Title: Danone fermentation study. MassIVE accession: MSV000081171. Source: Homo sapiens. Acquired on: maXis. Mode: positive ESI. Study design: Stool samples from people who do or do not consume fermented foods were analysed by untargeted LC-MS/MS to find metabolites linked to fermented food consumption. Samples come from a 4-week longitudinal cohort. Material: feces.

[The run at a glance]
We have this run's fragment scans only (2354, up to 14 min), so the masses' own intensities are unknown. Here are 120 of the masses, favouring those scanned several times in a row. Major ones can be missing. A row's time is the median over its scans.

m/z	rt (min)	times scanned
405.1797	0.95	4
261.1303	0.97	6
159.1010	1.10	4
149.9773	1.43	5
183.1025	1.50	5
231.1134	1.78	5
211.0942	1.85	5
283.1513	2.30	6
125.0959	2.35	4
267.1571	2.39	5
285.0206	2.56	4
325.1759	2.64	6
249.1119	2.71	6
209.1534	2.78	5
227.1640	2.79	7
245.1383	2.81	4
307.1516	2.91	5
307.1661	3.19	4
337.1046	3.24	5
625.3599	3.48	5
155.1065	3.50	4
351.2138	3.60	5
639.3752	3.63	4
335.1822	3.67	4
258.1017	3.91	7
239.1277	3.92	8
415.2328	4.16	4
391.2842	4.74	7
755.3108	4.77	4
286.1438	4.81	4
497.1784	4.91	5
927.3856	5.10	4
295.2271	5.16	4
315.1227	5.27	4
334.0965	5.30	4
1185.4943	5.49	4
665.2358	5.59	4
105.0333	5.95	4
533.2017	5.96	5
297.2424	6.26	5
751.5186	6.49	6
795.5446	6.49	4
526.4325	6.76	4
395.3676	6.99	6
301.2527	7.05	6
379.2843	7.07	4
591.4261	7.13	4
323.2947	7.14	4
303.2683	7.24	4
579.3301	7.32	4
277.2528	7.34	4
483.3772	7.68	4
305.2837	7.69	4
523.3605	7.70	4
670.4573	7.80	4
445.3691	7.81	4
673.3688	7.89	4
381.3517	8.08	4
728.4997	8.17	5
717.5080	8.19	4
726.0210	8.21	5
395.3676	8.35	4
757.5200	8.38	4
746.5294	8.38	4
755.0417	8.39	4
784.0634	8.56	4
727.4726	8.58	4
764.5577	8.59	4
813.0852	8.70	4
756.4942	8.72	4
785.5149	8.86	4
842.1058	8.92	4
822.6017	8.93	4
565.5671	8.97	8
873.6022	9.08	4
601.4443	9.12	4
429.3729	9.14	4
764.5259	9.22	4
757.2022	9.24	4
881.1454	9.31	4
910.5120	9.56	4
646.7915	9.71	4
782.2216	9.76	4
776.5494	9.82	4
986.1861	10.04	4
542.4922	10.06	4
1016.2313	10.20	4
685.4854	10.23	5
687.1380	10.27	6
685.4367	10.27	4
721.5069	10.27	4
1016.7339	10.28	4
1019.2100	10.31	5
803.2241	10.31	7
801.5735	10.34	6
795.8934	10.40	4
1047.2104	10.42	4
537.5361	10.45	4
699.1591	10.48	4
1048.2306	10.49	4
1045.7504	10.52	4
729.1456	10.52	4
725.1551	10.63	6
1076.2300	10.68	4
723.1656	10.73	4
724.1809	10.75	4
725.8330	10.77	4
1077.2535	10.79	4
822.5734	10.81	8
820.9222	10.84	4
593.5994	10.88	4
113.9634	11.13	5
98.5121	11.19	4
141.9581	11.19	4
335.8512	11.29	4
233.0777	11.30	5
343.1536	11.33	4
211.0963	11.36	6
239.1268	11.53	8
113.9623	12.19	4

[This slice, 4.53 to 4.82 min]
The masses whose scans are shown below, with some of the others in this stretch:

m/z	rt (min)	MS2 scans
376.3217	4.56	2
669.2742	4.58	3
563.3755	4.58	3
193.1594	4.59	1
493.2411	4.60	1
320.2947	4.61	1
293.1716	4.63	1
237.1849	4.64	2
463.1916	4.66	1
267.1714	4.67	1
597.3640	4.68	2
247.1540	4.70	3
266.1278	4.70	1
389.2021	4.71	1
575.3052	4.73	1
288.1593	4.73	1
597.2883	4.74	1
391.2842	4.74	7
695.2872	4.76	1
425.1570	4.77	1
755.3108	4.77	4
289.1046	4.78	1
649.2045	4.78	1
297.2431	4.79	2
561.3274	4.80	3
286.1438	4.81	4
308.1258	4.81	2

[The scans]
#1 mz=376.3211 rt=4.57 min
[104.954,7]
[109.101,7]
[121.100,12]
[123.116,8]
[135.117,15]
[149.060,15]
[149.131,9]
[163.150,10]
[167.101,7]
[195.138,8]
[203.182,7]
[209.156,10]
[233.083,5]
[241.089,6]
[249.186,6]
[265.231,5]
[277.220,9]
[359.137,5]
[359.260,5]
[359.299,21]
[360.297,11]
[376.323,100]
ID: Low-mass fragments fit 135.117 C10H15+, 109.101 C8H13+. No formula scored well. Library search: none.

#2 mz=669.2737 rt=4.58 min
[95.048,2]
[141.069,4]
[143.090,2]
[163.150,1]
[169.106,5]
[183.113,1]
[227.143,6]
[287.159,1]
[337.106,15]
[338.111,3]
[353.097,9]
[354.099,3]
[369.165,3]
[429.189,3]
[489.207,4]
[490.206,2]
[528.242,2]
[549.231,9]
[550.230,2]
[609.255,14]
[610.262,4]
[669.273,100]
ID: Best ion formula, uncertain: C30H46NaO15+.
Peak formulas, by exact mass:
95.048 C6H7O+
141.069 C11H9+
227.143 C16H19O+
337.106 C20H17O5+
549.231 C28H37O11+
609.255 C30H41O13+
610.262 C30H42O13+•
669.273 C30H46NaO15+ precursor

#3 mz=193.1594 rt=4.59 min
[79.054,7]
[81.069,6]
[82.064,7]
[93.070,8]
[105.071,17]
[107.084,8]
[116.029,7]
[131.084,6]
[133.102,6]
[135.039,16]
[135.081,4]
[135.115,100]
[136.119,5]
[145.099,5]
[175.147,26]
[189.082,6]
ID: Mass differences fit H2O to 175.147. Low-mass fragments fit 93.070 C7H9+, 79.054 C6H7+. No formula scored well. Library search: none.

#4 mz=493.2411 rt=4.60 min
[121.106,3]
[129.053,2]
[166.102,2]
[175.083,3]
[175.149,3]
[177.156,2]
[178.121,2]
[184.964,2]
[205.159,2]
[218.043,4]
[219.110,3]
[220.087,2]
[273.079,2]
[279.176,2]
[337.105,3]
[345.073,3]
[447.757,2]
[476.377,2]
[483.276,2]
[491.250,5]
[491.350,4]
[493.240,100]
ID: Best ion formula, uncertain: C24H38NaO9+. This ion alone may not settle the call.

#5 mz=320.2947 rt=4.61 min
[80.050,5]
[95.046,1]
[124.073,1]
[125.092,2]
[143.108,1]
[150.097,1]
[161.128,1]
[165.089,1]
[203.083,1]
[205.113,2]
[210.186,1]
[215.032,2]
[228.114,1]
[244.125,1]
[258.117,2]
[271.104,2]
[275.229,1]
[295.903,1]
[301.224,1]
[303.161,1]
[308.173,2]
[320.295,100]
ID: Best ion formula, uncertain: C21H38NO+.

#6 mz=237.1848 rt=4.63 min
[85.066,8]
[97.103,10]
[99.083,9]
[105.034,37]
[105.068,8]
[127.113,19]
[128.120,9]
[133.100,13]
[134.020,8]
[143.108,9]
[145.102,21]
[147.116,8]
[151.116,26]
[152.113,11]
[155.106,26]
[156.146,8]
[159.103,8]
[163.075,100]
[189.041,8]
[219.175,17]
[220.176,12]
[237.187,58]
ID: Low-mass fragments fit 155.106 C9H15O2+, 147.116 C11H15+. No formula scored well. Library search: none.

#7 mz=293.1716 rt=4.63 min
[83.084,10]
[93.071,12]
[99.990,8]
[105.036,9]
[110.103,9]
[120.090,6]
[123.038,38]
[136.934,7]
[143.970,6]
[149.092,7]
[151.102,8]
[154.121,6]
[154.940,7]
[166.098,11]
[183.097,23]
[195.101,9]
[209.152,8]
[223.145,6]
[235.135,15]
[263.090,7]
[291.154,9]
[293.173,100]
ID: Best ion formula, uncertain: C15H26NaO4+. A better scan would help confirm this.

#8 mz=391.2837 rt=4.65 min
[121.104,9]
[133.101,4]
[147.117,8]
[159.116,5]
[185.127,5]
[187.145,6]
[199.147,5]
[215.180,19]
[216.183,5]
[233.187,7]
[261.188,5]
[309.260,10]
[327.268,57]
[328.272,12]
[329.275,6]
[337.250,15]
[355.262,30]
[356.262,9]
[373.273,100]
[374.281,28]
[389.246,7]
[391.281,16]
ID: Tentatively 12-Ketolithocholic acid, CC(CCC(=O)O)C1CCC2C3CCC4CC(O)CCC4(C)C3CC(=O)C12C or a related isomer (C24H38O4, [M+H]+). Class: Steroids and steroid derivatives.
Possible structures for C24H38O4 [M+H]+ (probability):
0.24 12-Ketolithocholic acid, CC(CCC(=O)O)C1CCC2C3CCC4CC(O)CCC4(C)C3CC(=O)C12C
0.08 3beta-Hydroxy-11-oxo-5beta-cholan-24-oic Acid, CC(CCC(=O)O)C1CCC2C3CCC4CC(O)CCC4(C)C3C(=O)CC12C
0.05 3a,7k-chenodeoxy-cholic-acid, CC(CCC(=O)O)C1CCC2C3C(=O)CC4CC(O)CCC4(C)C3CCC12C
0.63 something else
Peak formulas, by exact mass:
133.101 C10H13+
147.117 C11H15+
159.116 C12H15+
199.147 C15H19+
215.180 C16H23+
327.268 C23H35O+ loss of CH2O2 + H2O
355.262 C24H35O2+ loss of 2 H2O
373.273 C24H37O3+ loss of H2O
374.281 C24H38O3+•
391.281 C24H39O4+ precursor

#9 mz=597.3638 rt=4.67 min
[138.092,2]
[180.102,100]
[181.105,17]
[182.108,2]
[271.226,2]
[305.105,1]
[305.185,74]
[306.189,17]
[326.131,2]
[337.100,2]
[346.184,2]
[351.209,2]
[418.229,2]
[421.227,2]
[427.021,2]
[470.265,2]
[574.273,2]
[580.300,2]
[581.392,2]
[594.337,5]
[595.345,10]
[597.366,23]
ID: [M+H]+ of C33H48N4O6, probably Stercobilinogen, CCC1C(=O)NC(Cc2[nH]c(Cc3[nH]c(CC4NC(=O)C(C)C4CC)c(C)c3CCC(=O)O)c(CCC(=O)O)c2C)C1C. Class: Tetrapyrroles and derivatives.
Possible structures for C33H48N4O6 [M+H]+ (probability):
0.71 Stercobilinogen, CCC1C(=O)NC(Cc2[nH]c(Cc3[nH]c(CC4NC(=O)C(C)C4CC)c(C)c3CCC(=O)O)c(CCC(=O)O)c2C)C1C
0.29 something else
Peak formulas, by exact mass:
180.102 C10H14NO2+
305.185 C17H25N2O3+
597.366 C33H49N4O6+ precursor

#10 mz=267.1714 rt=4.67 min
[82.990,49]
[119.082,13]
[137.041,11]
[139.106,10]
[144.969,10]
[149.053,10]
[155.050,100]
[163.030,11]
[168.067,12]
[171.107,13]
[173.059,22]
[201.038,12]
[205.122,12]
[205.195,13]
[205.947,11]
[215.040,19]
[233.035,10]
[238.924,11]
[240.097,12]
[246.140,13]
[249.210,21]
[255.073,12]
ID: Best ion formula, uncertain: C12H28O4P+. A better scan would help confirm this. Some main peaks are unassigned, so the spectrum may be mixed.

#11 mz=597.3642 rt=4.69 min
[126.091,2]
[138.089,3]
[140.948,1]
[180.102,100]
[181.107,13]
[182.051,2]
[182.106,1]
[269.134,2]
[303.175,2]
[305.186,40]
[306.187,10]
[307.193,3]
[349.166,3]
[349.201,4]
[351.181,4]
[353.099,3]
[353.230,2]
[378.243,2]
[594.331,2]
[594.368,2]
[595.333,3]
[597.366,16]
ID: [M+H]+ of C33H48N4O6, probably Stercobilinogen, CCC1C(=O)NC(Cc2[nH]c(Cc3[nH]c(CC4NC(=O)C(C)C4CC)c(C)c3CCC(=O)O)c(CCC(=O)O)c2C)C1C. Class: Tetrapyrroles and derivatives.
Possible structures for C33H48N4O6 [M+H]+ (probability):
0.70 Stercobilinogen, CCC1C(=O)NC(Cc2[nH]c(Cc3[nH]c(CC4NC(=O)C(C)C4CC)c(C)c3CCC(=O)O)c(CCC(=O)O)c2C)C1C
0.30 something else
Peak formulas, by exact mass:
180.102 C10H14NO2+
305.186 C17H25N2O3+
597.366 C33H49N4O6+ precursor

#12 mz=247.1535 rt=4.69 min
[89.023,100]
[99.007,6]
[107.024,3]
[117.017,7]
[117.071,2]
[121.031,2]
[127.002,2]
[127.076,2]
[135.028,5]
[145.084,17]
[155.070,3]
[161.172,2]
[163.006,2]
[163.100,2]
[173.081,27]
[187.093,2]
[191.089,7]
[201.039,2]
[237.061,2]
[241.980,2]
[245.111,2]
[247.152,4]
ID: Ion C12H23O5+, likely [M+H]+ of C12H22O5; structure open. A better scan would help confirm this.
Possible structures for C12H22O5 [M+H]+ (probability):
0.17 dibutyl (s)-malate, CCCCOC(=O)CC(O)C(=O)OCCCC
0.05 butyl 2-(2-butoxy-2-oxoethoxy)acetate, CCCCOC(=O)COCC(=O)OCCCC
0.78 something else
Peak formulas, by exact mass:
89.023 C3H5O3+
99.007 C4H3O3+
135.028 C4H7O5+
173.081 C8H13O4+ loss of C4H10O
247.152 C12H23O5+ precursor

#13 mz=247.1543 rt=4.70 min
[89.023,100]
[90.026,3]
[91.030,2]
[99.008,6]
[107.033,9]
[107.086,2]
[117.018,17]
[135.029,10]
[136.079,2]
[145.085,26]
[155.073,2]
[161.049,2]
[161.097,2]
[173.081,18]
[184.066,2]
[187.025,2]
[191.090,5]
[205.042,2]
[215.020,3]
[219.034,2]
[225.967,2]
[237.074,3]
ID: [M+H]+ of C12H22O5, probably dibutyl (s)-malate, CCCCOC(=O)CC(O)C(=O)OCCCC.
Possible structures for C12H22O5 [M+H]+ (probability):
0.74 dibutyl (s)-malate, CCCCOC(=O)CC(O)C(=O)OCCCC
0.26 something else
Peak formulas, by exact mass:
89.023 C3H5O3+
99.008 C4H3O3+
107.033 C3H7O4+
117.018 C4H5O4+
135.029 C4H7O5+
145.085 C7H13O3+
173.081 C8H13O4+ loss of C4H10O
191.090 C8H15O5+ loss of C4H8

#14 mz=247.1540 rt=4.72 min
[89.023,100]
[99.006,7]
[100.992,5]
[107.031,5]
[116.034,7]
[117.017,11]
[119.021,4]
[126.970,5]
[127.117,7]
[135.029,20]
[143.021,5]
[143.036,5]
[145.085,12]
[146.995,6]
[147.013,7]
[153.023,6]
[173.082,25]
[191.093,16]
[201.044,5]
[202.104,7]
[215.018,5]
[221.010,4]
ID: Best ion formula, uncertain: C12H23O5+. A better scan would help confirm this.
Possible structures for C12H22O5 [M+H]+ (probability):
0.21 butyl 2-(2-butoxy-2-oxoethoxy)acetate, CCCCOC(=O)COCC(=O)OCCCC
0.06 dibutyl (s)-malate, CCCCOC(=O)CC(O)C(=O)OCCCC
0.73 something else
Peak formulas, by exact mass:
89.023 C3H5O3+
135.029 C4H7O5+
145.085 C7H13O3+

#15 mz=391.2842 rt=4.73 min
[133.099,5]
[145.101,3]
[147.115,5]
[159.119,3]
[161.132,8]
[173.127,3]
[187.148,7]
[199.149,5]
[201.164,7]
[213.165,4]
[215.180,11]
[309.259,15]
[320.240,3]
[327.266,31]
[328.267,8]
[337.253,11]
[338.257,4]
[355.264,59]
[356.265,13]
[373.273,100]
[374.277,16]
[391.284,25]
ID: [M+H]+ of C24H38O4; best candidate, uncertain: 12-Ketolithocholic acid, CC(CCC(=O)O)C1CCC2C3CCC4CC(O)CCC4(C)C3CC(=O)C12C.

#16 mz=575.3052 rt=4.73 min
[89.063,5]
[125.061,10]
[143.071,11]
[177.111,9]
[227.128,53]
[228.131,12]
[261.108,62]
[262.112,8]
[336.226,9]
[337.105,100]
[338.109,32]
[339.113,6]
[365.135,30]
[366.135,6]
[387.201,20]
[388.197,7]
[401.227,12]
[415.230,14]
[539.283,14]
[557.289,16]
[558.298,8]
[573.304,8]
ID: Best ion formula, uncertain: C28H47O12+. A better scan would help confirm this. Some main peaks are unassigned, so the spectrum may be mixed.

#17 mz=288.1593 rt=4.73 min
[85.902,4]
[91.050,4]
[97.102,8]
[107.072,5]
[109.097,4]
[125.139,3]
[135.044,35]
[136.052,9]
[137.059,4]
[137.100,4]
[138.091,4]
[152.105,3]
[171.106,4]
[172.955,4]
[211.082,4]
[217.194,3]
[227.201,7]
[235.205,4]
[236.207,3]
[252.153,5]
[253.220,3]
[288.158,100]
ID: [M+H]+ of C17H21NO3; best candidate, uncertain: Piperanine, O=C(C=CCCc1ccc2c(c1)OCO2)N1CCCCC1.

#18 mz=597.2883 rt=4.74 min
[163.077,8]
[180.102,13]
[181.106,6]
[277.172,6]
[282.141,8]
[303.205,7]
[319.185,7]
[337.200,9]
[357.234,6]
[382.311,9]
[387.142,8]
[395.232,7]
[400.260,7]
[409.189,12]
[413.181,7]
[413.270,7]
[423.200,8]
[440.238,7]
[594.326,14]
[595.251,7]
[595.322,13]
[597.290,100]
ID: The ion is C28H46NaO12+. This ion alone may not settle the call.

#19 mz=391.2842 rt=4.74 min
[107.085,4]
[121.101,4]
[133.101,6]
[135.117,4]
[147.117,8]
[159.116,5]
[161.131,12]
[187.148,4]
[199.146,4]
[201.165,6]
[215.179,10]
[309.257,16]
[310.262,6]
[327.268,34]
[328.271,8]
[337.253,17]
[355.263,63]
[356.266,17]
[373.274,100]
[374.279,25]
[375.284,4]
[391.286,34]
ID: [M+H]+ of C24H38O4; best candidate, uncertain: 12-Ketolithocholic acid, CC(CCC(=O)O)C1CCC2C3CCC4CC(O)CCC4(C)C3CC(=O)C12C.

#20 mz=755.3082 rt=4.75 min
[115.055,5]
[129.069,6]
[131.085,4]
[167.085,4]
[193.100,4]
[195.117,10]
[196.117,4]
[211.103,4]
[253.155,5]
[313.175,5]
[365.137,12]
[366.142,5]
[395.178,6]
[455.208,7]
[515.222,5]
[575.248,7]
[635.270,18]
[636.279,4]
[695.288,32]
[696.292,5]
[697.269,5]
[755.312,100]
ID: The ion is C34H52NaO17+. A better scan would help confirm this.
Peak formulas, by exact mass:
129.069 C10H9+
131.085 C10H11+
167.085 C13H11+
193.100 C15H13+
195.117 C15H15+
253.155 C16H22NaO+
365.137 C22H21O5+
395.178 C31H23+
635.270 C32H43O13+
755.312 C34H52NaO17+ precursor

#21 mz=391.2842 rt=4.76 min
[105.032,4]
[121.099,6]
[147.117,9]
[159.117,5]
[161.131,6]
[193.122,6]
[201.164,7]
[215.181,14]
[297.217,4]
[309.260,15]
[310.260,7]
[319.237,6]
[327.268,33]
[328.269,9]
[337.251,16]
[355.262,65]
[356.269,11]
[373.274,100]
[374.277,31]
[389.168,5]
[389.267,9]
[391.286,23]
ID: [M+H]+ of C24H38O4; best candidate, uncertain: 12-Ketolithocholic acid, CC(CCC(=O)O)C1CCC2C3CCC4CC(O)CCC4(C)C3CC(=O)C12C.

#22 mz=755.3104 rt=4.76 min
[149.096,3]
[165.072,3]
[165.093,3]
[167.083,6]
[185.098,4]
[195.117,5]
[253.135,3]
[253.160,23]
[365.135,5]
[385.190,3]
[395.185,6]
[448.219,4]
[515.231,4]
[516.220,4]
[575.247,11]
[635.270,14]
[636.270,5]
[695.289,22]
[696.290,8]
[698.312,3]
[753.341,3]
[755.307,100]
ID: The ion is C34H52NaO17+. A better scan would help confirm this.

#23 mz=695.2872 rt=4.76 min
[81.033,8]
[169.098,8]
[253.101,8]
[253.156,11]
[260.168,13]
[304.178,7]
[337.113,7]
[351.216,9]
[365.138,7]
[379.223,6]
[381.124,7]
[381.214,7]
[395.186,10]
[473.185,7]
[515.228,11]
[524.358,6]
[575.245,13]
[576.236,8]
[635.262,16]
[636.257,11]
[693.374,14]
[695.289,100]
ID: The ion is C32H48NaO15+. A better scan would help confirm this.

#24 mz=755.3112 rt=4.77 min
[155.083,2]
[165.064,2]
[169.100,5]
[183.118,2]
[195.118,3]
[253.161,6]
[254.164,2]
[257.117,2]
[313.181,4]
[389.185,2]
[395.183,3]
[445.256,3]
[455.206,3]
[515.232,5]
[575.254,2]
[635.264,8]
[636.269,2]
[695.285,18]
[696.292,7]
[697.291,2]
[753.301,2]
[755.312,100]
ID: Best ion formula, uncertain: C34H52NaO17+. A better scan would help confirm this.

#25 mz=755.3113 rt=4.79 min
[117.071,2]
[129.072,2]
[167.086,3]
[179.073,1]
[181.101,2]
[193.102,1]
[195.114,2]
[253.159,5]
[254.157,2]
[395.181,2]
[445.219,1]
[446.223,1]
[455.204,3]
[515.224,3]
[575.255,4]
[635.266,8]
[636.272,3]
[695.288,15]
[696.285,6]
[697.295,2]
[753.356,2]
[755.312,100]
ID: The ion is C34H52NaO17+. A better scan would help confirm this.
Peak formulas, by exact mass:
181.101 C14H13+
193.102 C15H13+
253.159 C18H21O+
445.219 C23H34NaO7+
455.204 C24H32NaO7+
515.224 C26H36NaO9+
575.255 C23H43O16+
635.266 C30H44NaO13+
755.312 C34H52NaO17+ precursor

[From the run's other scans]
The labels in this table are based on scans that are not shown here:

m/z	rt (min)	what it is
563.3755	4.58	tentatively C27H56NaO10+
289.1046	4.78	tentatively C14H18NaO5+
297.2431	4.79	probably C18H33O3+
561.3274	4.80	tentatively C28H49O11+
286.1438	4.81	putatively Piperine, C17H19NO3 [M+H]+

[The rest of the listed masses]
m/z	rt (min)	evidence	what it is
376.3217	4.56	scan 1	unassigned
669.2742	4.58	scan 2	tentatively C30H46NaO15+
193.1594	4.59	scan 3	unassigned
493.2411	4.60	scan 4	tentatively C24H38NaO9+
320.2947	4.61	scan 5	tentatively C21H38NO+
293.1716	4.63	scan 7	tentatively C15H26NaO4+
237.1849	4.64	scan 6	unassigned
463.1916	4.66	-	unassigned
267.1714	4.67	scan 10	tentatively C12H28O4P+ (the spectrum may be mixed)
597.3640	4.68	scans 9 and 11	likely Stercobilinogen, C33H48N4O6 [M+H]+
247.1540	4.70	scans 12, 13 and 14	likely dibutyl (s)-malate, C12H22O5 [M+H]+, usually a lab contaminant
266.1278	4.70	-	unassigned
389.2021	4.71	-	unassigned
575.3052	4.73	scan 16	tentatively C28H47O12+ (the spectrum may be mixed)
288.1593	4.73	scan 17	tentatively Piperanine, C17H21NO3 [M+H]+
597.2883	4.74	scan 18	probably C28H46NaO12+
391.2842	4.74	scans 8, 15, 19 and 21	tentatively 12-Ketolithocholic acid or an isomer, C24H38O4 [M+H]+
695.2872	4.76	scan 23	probably C32H48NaO15+
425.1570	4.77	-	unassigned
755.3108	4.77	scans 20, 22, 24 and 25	probably C34H52NaO17+
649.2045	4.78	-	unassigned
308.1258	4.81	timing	probably [M+Na]+ of the molecule that gives 286.1438 (putatively Piperine)

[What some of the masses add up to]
- At 4.81 min, 2 masses probably come from one molecule, putatively Piperine (C17H19NO3): 286.1438 [M+H]+ and 308.1258 [M+Na]+.